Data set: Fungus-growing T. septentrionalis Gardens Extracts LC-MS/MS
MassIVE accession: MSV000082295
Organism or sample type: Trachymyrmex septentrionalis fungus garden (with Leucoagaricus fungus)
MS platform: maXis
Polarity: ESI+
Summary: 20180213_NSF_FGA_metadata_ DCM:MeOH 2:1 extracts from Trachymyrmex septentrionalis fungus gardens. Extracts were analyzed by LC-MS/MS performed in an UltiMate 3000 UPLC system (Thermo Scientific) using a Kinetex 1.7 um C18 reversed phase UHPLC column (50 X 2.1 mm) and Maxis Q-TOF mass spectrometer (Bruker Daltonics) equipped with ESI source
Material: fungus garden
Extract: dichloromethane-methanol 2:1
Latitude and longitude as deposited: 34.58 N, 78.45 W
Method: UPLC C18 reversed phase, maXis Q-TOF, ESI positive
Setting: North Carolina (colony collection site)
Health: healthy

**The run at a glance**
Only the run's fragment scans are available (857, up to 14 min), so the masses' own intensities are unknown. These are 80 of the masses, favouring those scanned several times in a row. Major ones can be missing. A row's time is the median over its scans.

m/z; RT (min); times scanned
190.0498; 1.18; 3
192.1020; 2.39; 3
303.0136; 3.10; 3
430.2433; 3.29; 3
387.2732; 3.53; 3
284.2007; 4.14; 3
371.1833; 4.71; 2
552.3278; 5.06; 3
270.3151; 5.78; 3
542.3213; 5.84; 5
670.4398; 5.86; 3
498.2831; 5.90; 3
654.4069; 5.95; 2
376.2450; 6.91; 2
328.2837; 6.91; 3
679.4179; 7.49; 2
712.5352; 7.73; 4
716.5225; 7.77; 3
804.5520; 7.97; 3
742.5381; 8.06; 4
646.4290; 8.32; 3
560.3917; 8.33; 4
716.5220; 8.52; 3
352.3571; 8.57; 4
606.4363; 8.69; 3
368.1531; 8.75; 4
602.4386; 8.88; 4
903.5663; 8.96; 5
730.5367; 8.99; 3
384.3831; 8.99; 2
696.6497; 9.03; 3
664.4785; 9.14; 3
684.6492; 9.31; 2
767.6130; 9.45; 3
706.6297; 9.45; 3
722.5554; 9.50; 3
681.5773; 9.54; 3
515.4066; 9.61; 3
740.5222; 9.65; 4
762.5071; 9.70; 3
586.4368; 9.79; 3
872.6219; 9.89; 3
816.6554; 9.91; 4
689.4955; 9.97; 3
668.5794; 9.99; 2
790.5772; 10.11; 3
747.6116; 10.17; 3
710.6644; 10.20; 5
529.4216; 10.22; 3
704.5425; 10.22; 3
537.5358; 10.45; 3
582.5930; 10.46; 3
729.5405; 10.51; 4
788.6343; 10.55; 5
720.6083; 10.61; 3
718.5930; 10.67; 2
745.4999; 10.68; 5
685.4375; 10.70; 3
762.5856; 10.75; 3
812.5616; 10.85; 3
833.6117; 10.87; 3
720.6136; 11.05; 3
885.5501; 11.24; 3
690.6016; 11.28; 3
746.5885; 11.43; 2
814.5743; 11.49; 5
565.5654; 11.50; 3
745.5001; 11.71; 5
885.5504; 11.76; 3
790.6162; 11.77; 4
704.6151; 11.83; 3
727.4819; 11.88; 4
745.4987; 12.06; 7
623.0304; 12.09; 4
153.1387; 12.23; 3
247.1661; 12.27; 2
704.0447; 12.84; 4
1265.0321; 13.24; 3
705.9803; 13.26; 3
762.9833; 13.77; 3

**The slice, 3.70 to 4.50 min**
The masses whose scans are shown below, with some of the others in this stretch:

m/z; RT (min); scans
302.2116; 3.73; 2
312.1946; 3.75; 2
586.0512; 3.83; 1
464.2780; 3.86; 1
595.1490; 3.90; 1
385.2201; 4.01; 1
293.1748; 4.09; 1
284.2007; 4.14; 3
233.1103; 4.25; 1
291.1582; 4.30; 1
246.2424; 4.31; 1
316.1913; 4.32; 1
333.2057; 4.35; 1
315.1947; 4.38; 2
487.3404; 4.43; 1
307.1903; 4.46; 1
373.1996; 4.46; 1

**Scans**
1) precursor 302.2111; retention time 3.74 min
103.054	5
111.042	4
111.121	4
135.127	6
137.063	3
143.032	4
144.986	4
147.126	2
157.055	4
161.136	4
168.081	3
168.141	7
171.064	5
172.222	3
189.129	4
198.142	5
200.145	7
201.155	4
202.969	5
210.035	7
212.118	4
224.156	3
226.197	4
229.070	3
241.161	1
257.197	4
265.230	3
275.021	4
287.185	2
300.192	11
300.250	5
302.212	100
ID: Tentative composition C19H28NO2+.

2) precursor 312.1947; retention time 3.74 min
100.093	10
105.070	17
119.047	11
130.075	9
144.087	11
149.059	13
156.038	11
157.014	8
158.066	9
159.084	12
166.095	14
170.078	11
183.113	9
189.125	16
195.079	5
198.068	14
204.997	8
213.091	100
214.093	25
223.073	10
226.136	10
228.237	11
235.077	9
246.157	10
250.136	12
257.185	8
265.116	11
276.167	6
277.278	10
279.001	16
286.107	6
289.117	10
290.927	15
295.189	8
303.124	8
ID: Tentative composition C20H26NO2+.

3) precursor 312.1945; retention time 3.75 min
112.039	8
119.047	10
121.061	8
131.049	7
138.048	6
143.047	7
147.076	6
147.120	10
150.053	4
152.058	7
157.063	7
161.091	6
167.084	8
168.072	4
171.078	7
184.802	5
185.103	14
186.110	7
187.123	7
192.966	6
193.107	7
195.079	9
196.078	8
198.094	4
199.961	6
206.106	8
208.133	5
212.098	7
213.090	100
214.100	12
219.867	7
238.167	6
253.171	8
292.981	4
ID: Tentative composition C20H26NO2+. Estimated probability 0.87.
Peak formulas, by exact mass:
  214.100 C14H14O2+•
  213.090 C14H13O2+ loss of C6H13N
  208.133 C12H18NO2+
  195.079 C14H11O+
  131.049 C9H7O+
  112.039 C5H6NO2+

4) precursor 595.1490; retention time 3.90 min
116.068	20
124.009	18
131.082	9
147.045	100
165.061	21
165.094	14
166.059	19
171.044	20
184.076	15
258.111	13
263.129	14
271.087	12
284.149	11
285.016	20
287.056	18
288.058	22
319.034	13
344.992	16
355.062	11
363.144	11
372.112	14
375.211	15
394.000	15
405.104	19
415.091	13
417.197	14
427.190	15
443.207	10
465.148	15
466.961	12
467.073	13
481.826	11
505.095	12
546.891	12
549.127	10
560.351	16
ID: The ion is C30H27O13+. A better scan would help confirm this.

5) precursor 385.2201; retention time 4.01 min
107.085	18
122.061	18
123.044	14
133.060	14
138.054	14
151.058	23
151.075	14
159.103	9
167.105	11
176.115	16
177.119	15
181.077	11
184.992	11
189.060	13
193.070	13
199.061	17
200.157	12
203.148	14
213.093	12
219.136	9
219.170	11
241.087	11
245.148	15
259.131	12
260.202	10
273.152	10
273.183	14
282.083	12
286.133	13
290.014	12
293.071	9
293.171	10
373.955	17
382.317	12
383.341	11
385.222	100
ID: Fragments with one fitting formula: 122.061 C7H8NO+, 107.085 C8H11+.

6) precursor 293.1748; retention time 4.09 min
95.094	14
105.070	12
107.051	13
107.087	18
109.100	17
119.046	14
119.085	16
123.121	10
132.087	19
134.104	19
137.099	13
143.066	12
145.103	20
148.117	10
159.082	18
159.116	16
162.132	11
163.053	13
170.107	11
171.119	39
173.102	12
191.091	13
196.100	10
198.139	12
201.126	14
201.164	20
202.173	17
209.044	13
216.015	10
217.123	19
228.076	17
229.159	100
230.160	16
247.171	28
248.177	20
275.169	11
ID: Mass differences fit CH2O2 to 247.171, CH2O2 + H2O to 229.159. Fragments with one fitting formula: 173.102 C6H13N4O2+, 105.070 C8H9+.

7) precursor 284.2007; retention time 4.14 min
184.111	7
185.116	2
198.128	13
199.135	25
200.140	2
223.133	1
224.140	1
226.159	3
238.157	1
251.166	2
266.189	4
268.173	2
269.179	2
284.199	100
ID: Likely formula C19H25NO ([M+H]+, ion C19H26NO+). Estimated probability 0.93.
Peak formulas, by exact mass:
  284.199 C19H26NO+ precursor
  266.189 C19H24N+ loss of H2O
  226.159 C16H20N+ loss of C3H6O
  199.135 C14H17N+•
  198.128 C14H16N+ loss of C5H10O
  184.111 C13H14N+

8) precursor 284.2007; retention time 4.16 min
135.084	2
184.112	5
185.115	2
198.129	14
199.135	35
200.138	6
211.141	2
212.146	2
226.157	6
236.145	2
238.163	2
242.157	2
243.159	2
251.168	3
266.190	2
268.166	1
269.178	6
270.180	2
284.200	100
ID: Likely formula C19H25NO ([M+H]+, ion C19H26NO+). Estimated probability 0.91.
Peak formulas, by exact mass:
  284.200 C19H26NO+ precursor
  269.178 C18H23NO+•
  266.190 C19H24N+ loss of H2O
  236.145 C17H18N+
  199.135 C14H17N+•
  198.129 C14H16N+ loss of C5H10O
  184.112 C13H14N+

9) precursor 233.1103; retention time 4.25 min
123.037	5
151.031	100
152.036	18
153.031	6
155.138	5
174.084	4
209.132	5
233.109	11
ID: Likely N-Cyclohexyl-1,3-benzothiazol-2-amine, c1ccc2sc(NC3CCCCC3)nc2c1 (C13H16N2S, [M+H]+). Estimated probability 0.72. Class: Benzothiazoles. A better scan would help confirm this.
Peak formulas, by exact mass:
  233.109 C13H17N2S+ precursor
  151.031 C7H7N2S+ from *Nc1nc2ccccc2s1
Structure candidates for C13H16N2S [M+H]+, most likely first:
  N-Cyclohexyl-1,3-benzothiazol-2-amine, c1ccc2sc(NC3CCCCC3)nc2c1: 72%
  not listed: 28%

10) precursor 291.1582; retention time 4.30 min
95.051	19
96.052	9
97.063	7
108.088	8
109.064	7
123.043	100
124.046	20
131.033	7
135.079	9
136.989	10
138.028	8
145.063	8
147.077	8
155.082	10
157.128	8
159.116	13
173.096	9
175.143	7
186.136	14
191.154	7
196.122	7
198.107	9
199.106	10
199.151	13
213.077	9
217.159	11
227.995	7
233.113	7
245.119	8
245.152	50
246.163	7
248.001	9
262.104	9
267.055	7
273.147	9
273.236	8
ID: Likely formula C17H22O4 ([M+H]+, ion C17H23O4+). Estimated probability 0.70.
Peak formulas, by exact mass:
  273.147 C17H21O3+ loss of H2O
  245.152 C16H21O2+ loss of CH2O2
  245.119 C15H17O3+ loss of C2H6O
  217.159 C15H21O+ loss of C2H2O3
  173.096 C12H13O+
  159.116 C12H15+
  123.043 C7H7O2+
  109.064 C7H9O+

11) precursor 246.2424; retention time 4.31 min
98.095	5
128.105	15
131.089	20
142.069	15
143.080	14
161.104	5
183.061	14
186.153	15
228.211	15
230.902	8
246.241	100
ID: Tentative composition C14H32NO2+.

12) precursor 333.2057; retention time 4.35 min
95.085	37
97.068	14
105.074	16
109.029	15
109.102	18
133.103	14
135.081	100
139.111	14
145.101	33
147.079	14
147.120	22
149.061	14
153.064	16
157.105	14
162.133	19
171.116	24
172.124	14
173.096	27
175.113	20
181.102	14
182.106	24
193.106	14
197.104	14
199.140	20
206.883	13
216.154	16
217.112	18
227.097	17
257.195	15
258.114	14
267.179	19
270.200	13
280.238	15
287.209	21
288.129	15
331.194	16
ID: Likely formula C20H28O4 ([M+H]+, ion C20H29O4+). Much of the strong signal is not assigned to this ion.

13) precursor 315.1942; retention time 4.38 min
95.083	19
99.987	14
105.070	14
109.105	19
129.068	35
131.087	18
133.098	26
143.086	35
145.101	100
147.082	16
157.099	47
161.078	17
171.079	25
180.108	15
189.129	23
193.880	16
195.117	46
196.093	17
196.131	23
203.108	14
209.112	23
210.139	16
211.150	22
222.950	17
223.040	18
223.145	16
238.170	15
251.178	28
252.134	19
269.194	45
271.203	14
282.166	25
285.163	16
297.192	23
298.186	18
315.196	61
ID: The ion is C20H27O3+. Much of the strong signal is not assigned to this ion.

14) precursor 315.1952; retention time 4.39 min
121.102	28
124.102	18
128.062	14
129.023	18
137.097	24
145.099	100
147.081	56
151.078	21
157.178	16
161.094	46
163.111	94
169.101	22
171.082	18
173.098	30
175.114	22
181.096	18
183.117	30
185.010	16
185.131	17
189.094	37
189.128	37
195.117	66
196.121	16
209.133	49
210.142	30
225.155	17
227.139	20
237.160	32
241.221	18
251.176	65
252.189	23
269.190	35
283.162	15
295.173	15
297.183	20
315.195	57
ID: The ion is C20H27O3+.

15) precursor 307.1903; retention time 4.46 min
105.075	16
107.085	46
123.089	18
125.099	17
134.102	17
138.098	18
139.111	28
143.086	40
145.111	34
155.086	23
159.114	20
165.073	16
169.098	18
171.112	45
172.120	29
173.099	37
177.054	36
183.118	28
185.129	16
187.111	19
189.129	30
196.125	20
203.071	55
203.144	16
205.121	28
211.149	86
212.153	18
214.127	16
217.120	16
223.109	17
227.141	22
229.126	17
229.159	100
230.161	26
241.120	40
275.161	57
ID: The ion is C18H27O4+. Much of the strong signal is not assigned to this ion.

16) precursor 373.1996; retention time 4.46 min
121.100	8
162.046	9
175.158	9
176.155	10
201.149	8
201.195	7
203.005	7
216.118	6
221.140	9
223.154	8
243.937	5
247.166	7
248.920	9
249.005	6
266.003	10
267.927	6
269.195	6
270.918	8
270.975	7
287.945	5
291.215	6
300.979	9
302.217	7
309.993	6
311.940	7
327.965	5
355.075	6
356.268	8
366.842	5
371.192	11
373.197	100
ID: Tentative composition C20H30NaO5+. This ion alone may not settle the call.

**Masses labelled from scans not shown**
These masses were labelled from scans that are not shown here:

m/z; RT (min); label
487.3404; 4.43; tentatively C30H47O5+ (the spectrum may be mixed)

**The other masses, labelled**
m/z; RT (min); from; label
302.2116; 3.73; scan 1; tentatively C19H28NO2+
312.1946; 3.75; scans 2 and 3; tentatively C20H26NO2+
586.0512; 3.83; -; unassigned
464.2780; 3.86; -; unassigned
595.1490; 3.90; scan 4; probably C30H27O13+
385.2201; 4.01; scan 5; unassigned
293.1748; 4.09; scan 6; unassigned
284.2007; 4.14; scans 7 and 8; probably C19H25NO [M+H]+
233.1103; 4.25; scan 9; likely N-Cyclohexyl-1,3-benzothiazol-2-amine, C13H16N2S [M+H]+, usually a lab contaminant
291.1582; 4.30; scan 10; probably C17H22O4 [M+H]+
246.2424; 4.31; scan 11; tentatively C14H32NO2+
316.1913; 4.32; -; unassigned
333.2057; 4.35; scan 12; probably C20H28O4 [M+H]+ (the spectrum may be mixed)
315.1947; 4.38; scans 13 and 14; probably C20H27O3+ (the spectrum may be mixed)
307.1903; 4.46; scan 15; probably C18H27O4+ (the spectrum may be mixed)
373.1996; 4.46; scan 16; tentatively C20H30NaO5+